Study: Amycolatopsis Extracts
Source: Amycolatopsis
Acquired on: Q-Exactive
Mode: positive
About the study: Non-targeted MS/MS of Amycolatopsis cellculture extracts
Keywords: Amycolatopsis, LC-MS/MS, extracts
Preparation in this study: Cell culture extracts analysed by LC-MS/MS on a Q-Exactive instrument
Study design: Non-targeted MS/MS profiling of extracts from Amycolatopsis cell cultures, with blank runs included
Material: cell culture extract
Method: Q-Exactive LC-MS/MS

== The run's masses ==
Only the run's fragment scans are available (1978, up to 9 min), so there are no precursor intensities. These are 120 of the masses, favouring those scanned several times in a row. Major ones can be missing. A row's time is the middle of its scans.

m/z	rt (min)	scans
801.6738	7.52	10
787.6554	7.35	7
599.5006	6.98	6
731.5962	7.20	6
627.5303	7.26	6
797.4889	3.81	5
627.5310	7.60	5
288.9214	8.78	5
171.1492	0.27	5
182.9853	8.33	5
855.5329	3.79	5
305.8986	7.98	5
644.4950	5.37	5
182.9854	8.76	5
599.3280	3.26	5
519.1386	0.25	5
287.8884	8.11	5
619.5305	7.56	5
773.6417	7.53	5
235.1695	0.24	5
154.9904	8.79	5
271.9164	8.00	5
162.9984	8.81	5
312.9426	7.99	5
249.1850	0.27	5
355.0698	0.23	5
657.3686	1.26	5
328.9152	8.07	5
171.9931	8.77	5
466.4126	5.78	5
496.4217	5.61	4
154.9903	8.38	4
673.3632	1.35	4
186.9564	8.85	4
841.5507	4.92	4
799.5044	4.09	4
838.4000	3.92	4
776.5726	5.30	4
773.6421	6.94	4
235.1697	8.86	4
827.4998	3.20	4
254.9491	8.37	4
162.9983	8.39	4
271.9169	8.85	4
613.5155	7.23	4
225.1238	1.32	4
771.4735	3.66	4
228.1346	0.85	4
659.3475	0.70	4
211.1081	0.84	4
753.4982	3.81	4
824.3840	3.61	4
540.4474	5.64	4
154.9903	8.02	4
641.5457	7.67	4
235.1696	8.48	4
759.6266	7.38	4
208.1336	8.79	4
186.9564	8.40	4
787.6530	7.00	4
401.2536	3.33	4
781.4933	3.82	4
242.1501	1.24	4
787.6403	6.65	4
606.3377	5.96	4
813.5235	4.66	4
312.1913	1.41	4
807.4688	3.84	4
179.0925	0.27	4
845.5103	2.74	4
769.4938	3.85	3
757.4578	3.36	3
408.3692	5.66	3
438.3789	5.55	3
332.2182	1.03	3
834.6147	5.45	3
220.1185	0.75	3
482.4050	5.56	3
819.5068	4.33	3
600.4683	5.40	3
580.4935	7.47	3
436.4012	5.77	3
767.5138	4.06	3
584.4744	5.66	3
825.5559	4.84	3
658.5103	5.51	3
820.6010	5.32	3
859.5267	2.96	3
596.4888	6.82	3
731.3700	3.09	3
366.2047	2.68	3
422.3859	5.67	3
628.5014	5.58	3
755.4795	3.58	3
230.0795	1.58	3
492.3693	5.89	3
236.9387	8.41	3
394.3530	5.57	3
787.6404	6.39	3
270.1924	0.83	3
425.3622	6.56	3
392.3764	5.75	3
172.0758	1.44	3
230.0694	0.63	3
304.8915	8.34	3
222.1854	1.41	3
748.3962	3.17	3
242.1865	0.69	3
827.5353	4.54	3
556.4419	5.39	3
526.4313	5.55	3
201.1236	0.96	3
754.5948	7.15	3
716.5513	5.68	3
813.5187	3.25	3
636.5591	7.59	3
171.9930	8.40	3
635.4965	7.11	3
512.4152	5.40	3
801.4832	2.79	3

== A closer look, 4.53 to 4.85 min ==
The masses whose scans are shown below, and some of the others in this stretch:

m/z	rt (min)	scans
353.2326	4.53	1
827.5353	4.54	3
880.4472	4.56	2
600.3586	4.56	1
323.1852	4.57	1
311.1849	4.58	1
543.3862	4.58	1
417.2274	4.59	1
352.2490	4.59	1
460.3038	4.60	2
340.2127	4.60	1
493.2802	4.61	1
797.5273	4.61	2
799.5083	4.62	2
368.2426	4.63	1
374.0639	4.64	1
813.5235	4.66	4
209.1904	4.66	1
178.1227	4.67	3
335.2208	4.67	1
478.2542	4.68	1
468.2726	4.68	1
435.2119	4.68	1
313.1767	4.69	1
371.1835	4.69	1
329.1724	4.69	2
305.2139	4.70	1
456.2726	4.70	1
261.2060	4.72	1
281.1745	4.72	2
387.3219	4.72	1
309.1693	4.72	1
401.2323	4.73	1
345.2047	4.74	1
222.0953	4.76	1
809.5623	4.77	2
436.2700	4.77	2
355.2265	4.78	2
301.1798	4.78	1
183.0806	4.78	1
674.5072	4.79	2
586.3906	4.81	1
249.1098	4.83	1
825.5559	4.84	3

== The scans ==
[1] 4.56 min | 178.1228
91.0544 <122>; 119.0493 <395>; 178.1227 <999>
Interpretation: The ion is C11H16NO+.
Peak formulas, by exact mass: 91.0544 C7H7+ loss of C4H9NO; 119.0493 C8H7O+ loss of C3H9N; 178.1227 C11H16NO+ precursor
Ranked candidates for C11H16NO [M]+: trimethyl(phenacyl)azanium, C[N+](C)(C)CC(=O)c1ccccc1, p=15%; (2-formylphenyl)methyl-trimethylazanium, C[N+](C)(C)Cc1ccccc1C=O, p=5%; other, p=80%

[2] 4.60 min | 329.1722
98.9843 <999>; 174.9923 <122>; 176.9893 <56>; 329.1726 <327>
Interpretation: Candidate ion formulas, none certain: C13H30O7P+ 0.22; C18H26NaO4+ 0.08. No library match.

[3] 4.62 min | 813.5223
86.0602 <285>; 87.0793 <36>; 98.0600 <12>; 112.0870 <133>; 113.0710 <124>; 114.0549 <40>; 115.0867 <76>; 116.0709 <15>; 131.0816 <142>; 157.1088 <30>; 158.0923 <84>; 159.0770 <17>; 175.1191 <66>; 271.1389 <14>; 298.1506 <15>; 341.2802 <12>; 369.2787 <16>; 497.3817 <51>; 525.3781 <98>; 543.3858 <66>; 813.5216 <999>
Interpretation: Tentative composition C37H69N10O10+.
Peak formulas, by exact mass: 86.0602 C4H8NO+; 98.0600 C5H8NO+; 112.0870 C5H10N3+; 113.0710 C5H9N2O+; 114.0549 C5H8NO2+; 115.0867 C5H11N2O+; 116.0709 C5H10NO2+; 131.0816 C5H11N2O2+; 157.1088 C6H13N4O+; 158.0923 C6H12N3O2+; 159.0770 C6H11N2O3+; 175.1191 C6H15N4O2+; 341.2802 C19H37N2O3+; 369.2787 C25H37O2+; 813.5216 C37H69N10O10+ precursor

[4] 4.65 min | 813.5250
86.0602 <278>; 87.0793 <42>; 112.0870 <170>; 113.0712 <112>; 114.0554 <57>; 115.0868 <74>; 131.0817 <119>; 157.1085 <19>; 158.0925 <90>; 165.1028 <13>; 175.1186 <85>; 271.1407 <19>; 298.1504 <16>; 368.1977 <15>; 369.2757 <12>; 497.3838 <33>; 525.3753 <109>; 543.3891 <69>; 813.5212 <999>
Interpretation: Tentative composition C37H69N10O10+.
Peak formulas, by exact mass: 86.0602 C4H8NO+; 112.0870 C5H10N3+; 113.0712 C5H9N2O+; 114.0554 C5H8NO2+; 115.0868 C5H11N2O+; 131.0817 C5H11N2O2+; 157.1085 C6H13N4O+; 158.0925 C6H12N3O2+; 165.1028 C9H13N2O+; 175.1186 C6H15N4O2+; 368.1977 C21H26N3O3+; 813.5212 C37H69N10O10+ precursor

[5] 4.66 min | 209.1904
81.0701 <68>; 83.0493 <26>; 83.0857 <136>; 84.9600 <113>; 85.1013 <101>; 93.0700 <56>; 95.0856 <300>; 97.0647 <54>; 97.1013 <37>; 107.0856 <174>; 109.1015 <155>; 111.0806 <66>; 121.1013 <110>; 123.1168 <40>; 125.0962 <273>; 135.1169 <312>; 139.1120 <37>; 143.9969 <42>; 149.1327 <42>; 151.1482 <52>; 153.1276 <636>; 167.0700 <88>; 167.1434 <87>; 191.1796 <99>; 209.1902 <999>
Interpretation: The ion is C14H25O+.
Peak formulas, by exact mass: 81.0701 C6H9+; 83.0493 C5H7O+; 83.0857 C6H11+; 85.1013 C6H13+; 93.0700 C7H9+; 95.0856 C7H11+; 97.0647 C6H9O+; 97.1013 C7H13+; 107.0856 C8H11+; 109.1015 C8H13+; 111.0806 C7H11O+ loss of C7H14; 121.1013 C9H13+ loss of C5H12O; 123.1168 C9H15+ loss of C5H10O; 125.0962 C8H13O+ loss of C6H12; 135.1169 C10H15+ loss of C4H10O; 139.1120 C9H15O+ loss of C5H10; 149.1327 C11H17+ loss of C3H8O; 151.1482 C11H19+ loss of C3H6O; 153.1276 C10H17O+ loss of C4H8; 167.1434 C11H19O+ loss of C3H6; 191.1796 C14H23+ loss of H2O; 209.1902 C14H25O+ precursor

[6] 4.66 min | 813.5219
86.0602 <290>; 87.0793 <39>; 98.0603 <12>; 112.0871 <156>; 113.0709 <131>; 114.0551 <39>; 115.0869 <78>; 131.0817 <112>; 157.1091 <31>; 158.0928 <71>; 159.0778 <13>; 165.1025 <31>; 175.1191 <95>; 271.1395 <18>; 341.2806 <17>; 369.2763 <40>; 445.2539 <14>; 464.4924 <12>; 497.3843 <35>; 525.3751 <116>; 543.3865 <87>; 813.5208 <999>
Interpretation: Tentative composition C37H69N10O10+.
Peak formulas, by exact mass: 86.0602 C4H8NO+; 98.0603 C5H8NO+; 112.0871 C5H10N3+; 113.0709 C5H9N2O+; 114.0551 C5H8NO2+; 115.0869 C5H11N2O+; 131.0817 C5H11N2O2+; 157.1091 C6H13N4O+; 158.0928 C6H12N3O2+; 165.1025 C9H13N2O+; 175.1191 C6H15N4O2+; 341.2806 C19H37N2O3+; 464.4924 C30H62N3+; 813.5208 C37H69N10O10+ precursor

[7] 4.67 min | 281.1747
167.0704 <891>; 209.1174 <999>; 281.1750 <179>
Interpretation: The ion is C16H25O4+.
Peak formulas, by exact mass: 167.0704 C9H11O3+; 209.1174 C12H17O3+ loss of C4H8O; 281.1750 C16H25O4+ precursor

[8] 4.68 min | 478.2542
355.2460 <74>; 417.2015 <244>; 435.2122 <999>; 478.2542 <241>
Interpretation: Tentatively the lipid LPE 15:0;O (C20H42NO8P, [M+Na]+).
Peak formulas, by exact mass: 355.2460 C18H36NaO5+; 417.2015 C18H35NaO7P+ loss of C2H7NO; 435.2122 C18H37NaO8P+ loss of C2H5N; 478.2542 C20H42NNaO8P+ precursor

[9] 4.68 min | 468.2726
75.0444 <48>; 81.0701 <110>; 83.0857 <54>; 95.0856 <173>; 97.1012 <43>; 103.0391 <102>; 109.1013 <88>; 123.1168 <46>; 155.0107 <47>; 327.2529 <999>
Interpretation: The ion is C21H43NO8P+. Class: Glycerophospholipids.
Peak formulas, by exact mass: 75.0444 C3H7O2+; 81.0701 C6H9+; 83.0857 C6H11+; 95.0856 C7H11+; 97.1012 C7H13+; 103.0391 C4H7O3+; 109.1013 C8H13+; 123.1168 C9H15+; 155.0107 C3H8O5P+; 327.2529 C19H35O4+

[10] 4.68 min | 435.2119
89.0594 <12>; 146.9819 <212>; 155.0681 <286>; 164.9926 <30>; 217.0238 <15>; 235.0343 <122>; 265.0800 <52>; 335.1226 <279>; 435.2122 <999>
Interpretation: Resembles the [M+Na]+ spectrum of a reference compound (CCCCOCCOP(=O)(OCCOCCCC)OCCOCCC(C)O, m/z 437.2275); the precursor differs by -H2. Formula C18H37O8P, [M+Na]+. Most simply two fewer hydrogens (one more ring or double bond), position undetermined. The scaffold is a hypothesis.
Peak formulas, by exact mass: 146.9819 C2H5NaO4P+; 155.0681 C6H12NaO3+; 164.9926 C2H7NaO5P+; 217.0238 C6H11NaO5P+; 235.0343 C6H13NaO6P+; 335.1226 C12H25NaO7P+; 435.2122 C18H37NaO8P+ precursor

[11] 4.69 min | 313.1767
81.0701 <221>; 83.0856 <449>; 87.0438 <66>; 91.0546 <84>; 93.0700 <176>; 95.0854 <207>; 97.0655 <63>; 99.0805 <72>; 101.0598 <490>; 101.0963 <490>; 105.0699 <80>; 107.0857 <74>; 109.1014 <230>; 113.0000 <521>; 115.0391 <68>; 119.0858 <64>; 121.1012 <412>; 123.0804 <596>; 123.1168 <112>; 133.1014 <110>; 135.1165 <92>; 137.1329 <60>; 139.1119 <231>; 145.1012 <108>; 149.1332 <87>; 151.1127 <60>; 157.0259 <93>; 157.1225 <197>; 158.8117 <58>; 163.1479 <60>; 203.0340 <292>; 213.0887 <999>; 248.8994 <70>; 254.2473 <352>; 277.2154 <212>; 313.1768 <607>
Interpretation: Fragments with one fitting formula: 163.1479 C12H19+, 157.1225 C9H17O2+, 151.1127 C10H15O+, 149.1332 C11H17+, 145.1012 C11H13+, 139.1119 C9H15O+, 137.1329 C10H17+, 135.1165 C10H15+, 133.1014 C10H13+, 123.1168 C9H15+, 121.1012 C9H13+, 119.0858 C9H11+, 115.0391 C5H7O3+, 109.1014 C8H13+, 107.0857 C8H11+, 105.0699 C8H9+, 101.0963 C6H13O+, 101.0598 C5H9O2+, 97.0655 C6H9O+, 95.0854 C7H11+, 93.0700 C7H9+, 91.0546 C7H7+, 87.0438 C4H7O2+, 83.0856 C6H11+, 81.0701 C6H9+. No formula scored well. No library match.

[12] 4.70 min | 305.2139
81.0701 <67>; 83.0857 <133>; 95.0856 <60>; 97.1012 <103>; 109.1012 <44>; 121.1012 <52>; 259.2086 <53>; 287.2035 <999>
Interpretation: Likely formula C16H32O3S ([M+H]+, ion C16H33O3S+).
Peak formulas, by exact mass: 81.0701 C6H9+; 83.0857 C6H11+; 95.0856 C7H11+; 97.1012 C7H13+; 109.1012 C8H13+; 121.1012 C9H13+; 259.2086 C15H31OS+ loss of CH2O2; 287.2035 C16H31O2S+ loss of H2O

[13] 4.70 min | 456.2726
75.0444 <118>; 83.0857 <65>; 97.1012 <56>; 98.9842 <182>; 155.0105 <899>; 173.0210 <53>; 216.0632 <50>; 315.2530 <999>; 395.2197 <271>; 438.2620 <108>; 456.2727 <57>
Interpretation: Comes out with scan 8, and together they fit one molecule, C20H42NO8P, as [M+Na]+ there and [M+H]+ here. So this ion is probably C20H43NO8P+.
Peak formulas, by exact mass: 75.0444 C3H7O2+; 83.0857 C6H11+; 97.1012 C7H13+; 98.9842 H4O4P+; 155.0105 C3H8O5P+; 173.0210 C3H10O6P+; 216.0632 C5H15NO6P+; 315.2530 C18H35O4+; 395.2197 C18H36O7P+ loss of C2H7NO; 438.2620 C20H41NO7P+ loss of H2O; 456.2727 C20H43NO8P+ precursor

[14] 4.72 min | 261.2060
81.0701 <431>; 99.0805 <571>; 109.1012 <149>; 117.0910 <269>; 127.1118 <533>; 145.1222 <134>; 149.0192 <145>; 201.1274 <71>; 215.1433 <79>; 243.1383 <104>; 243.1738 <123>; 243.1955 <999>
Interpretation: Likely formula C14H28O4 ([M+H]+, ion C14H29O4+). Class: Fatty Acyls.
Peak formulas, by exact mass: 81.0701 C6H9+; 99.0805 C6H11O+; 109.1012 C8H13+; 117.0910 C6H13O2+; 127.1118 C8H15O+; 145.1222 C8H17O2+; 243.1955 C14H27O3+ loss of H2O

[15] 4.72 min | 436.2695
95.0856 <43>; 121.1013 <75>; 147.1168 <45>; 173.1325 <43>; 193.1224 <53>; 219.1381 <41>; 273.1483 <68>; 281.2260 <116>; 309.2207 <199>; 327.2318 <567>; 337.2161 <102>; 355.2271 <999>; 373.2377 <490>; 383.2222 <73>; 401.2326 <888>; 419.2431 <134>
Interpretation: Tentatively CC(C)C1=CC23CCC4C(C)(C(=O)O)CCCC4(C)C2CC1C(C(=O)O)C3C(=O)O or a related isomer (C24H34O6, [M+NH4]+).
Peak formulas, by exact mass: 95.0856 C7H11+; 121.1013 C9H13+; 147.1168 C11H15+; 173.1325 C13H17+; 193.1224 C12H17O2+; 219.1381 C14H19O2+; 273.1483 C17H21O3+; 281.2260 C21H29+; 309.2207 C22H29O+; 327.2318 C22H31O2+; 337.2161 C23H29O2+; 355.2271 C23H31O3+; 373.2377 C23H33O4+ loss of CH5NO2; 383.2222 C24H31O4+ loss of 2 H2O + NH3; 401.2326 C24H33O5+ loss of H2O + NH3; 419.2431 C24H35O6+ loss of NH3
Ranked candidates for C24H34O6 [M+NH4]+: CC(C)C1=CC23CCC4C(C)(C(=O)O)CCCC4(C)C2CC1C(C(=O)O)C3C(=O)O, p=36%; CC(C)C1=CC23CCC4C(C)(C(=O)O)CCCC4(C)C2CC1C(OC=O)C3C(=O)O, p=6%; CC(C)C12C=C3C(CC4C(C)(C(=O)O)CCCC4(C)C3CC1)C(C(=O)O)C2C(=O)O, p=4%; other, p=54%

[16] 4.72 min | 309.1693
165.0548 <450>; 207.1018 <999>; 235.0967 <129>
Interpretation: Likely formula C17H24O5 ([M+H]+, ion C17H25O5+).
Peak formulas, by exact mass: 165.0548 C9H9O3+; 207.1018 C12H15O3+; 235.0967 C13H15O4+ loss of C4H10O
Ranked candidates for C17H24O5 [M+H]+: tert-butyl 5-(3,5-dimethoxyphenyl)-5-oxopentanoate, COc1cc(OC)cc(C(=O)CCCC(=O)OC(C)(C)C)c1, p=8%; 3-(3,4,5-trimethoxyphenyl)prop-2-enyl 2-methylbutanoate, CCC(C)C(=O)OCC=Cc1cc(OC)c(OC)c(OC)c1, p=4%; COc1cc(C=CCOC(=O)CC(C)C)cc(OC)c1OC, p=4%; other, p=84%

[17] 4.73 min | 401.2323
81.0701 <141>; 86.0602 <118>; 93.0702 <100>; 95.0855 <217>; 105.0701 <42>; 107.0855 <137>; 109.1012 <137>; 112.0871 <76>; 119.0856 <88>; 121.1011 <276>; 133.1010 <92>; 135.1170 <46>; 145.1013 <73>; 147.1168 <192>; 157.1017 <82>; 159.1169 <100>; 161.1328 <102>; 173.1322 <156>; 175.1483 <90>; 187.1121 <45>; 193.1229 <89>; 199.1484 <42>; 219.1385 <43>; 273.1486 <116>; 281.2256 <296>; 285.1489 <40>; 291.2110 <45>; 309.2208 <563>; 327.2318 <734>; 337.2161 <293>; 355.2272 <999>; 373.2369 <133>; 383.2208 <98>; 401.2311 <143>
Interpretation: Comes out with scan 15, and together they fit one molecule, C24H34O6, as [M+NH4]+ there and [M+H-H2O]+ here. The ion is then C24H33O5+.
Peak formulas, by exact mass: 81.0701 C6H9+; 93.0702 C7H9+; 95.0855 C7H11+; 105.0701 C8H9+; 107.0855 C8H11+; 109.1012 C8H13+; 119.0856 C9H11+; 121.1011 C9H13+; 133.1010 C10H13+; 135.1170 C10H15+; 145.1013 C11H13+; 147.1168 C11H15+; 157.1017 C12H13+; 159.1169 C12H15+; 161.1328 C12H17+; 173.1322 C13H17+; 175.1483 C13H19+; 187.1121 C13H15O+; 193.1229 C12H17O2+; 199.1484 C15H19+; 219.1385 C14H19O2+; 273.1486 C17H21O3+; 281.2256 C21H29+; 285.1489 C18H21O3+; 291.2110 C22H27+; 309.2208 C22H29O+ loss of C2H4O4; 327.2318 C22H31O2+ loss of C2H2O3; 337.2161 C23H29O2+ loss of CH2O2 + H2O; 355.2272 C23H31O3+ loss of CH2O2; 373.2369 C23H33O4+ loss of CO; 383.2208 C24H31O4+ loss of H2O; 401.2311 C24H33O5+ precursor

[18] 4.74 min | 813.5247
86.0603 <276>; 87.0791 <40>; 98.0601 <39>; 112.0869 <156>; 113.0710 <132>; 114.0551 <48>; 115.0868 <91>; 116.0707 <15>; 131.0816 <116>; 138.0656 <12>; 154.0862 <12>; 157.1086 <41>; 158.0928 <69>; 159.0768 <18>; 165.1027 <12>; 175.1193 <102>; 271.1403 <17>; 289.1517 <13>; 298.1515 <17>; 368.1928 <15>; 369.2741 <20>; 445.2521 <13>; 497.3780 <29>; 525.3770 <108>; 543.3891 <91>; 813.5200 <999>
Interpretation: Tentative composition C37H69N10O10+.
Peak formulas, by exact mass: 86.0603 C4H8NO+; 98.0601 C5H8NO+; 112.0869 C5H10N3+; 113.0710 C5H9N2O+; 114.0551 C5H8NO2+; 115.0868 C5H11N2O+; 116.0707 C5H10NO2+; 131.0816 C5H11N2O2+; 138.0656 C6H8N3O+; 154.0862 C8H12NO2+; 157.1086 C6H13N4O+; 158.0928 C6H12N3O2+; 159.0768 C6H11N2O3+; 165.1027 C9H13N2O+; 175.1193 C6H15N4O2+; 813.5200 C37H69N10O10+ precursor

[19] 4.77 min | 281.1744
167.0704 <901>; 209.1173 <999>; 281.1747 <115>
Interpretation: The ion is C16H25O4+.
Peak formulas, by exact mass: 167.0704 C9H11O3+; 209.1173 C12H17O3+ loss of C4H8O; 281.1747 C16H25O4+ precursor

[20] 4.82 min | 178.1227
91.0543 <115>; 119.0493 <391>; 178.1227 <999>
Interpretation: The ion is C11H16NO+.
Peak formulas, by exact mass: 91.0543 C7H7+ loss of C4H9NO; 119.0493 C8H7O+ loss of C3H9N; 178.1227 C11H16NO+ precursor

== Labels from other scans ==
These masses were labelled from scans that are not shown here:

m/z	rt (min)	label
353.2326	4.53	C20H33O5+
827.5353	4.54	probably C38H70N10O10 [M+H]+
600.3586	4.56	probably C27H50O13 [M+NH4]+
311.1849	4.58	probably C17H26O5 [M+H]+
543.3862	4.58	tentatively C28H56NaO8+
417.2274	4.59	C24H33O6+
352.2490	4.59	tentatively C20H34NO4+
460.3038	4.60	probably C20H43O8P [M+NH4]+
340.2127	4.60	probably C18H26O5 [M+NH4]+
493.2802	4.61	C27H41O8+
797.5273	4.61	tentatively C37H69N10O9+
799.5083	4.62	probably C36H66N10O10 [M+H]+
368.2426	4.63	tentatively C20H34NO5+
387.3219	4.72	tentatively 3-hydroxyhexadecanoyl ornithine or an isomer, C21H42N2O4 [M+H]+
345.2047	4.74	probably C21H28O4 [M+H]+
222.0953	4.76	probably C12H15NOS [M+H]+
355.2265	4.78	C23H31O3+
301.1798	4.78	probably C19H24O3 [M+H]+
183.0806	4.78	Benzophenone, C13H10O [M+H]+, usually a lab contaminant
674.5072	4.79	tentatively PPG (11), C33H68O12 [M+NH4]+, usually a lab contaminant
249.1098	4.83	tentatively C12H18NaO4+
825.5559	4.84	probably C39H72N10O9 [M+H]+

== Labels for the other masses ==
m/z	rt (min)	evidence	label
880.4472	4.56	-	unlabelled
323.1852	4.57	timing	probably [M+H]+ of the molecule that gives 340.2127 (C18H26O5)
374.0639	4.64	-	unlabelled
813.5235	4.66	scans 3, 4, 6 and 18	tentatively C37H69N10O10+
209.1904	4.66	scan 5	C14H25O+
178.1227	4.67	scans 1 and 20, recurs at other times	C11H16NO+ (perhaps background, or a peak's tail)
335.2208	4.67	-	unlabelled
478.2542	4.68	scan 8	tentatively LPE 15:0;O, C20H42NO8P [M+Na]+
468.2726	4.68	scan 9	C21H43NO8P+
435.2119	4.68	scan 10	probably C18H37O8P [M+Na]+
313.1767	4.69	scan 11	unlabelled
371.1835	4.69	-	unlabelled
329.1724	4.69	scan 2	unlabelled
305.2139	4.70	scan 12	probably C16H32O3S [M+H]+
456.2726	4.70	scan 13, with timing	probably [M+H]+ of the molecule that gives 478.2542 (tentatively LPE 15:0;O)
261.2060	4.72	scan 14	probably C14H28O4 [M+H]+
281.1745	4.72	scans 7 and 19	C16H25O4+
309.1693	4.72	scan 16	probably C17H24O5 [M+H]+
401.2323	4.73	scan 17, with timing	probably [M+H-H2O]+ of the molecule that gives 436.2700 (C24H34O6)
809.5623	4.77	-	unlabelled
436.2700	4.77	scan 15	tentatively CC(C)C1=CC23CCC4C(C)(C(=O)O)CCCC4(C)C2CC1C(C(=O)O)C3C(=O)O or an isomer, C24H34O6 [M+NH4]+
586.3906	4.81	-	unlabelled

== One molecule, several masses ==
- At 4.60 min, 2 masses probably come from one molecule, C18H26O5: 340.2127 [M+NH4]+ and 323.1852 [M+H]+.
- At 4.68 min, 2 masses probably come from one molecule, tentatively LPE 15:0;O (C20H42NO8P): 478.2542 [M+Na]+ and 456.2726 [M+H]+.
- At 4.77 min, 2 masses probably come from one molecule, tentatively CC(C)C1=CC23CCC4C(C)(C(=O)O)CCCC4(C)C2CC1C(C(=O)O)C3C(=O)O or an isomer (C24H34O6): 436.2700 [M+NH4]+ and 401.2323 [M+H-H2O]+.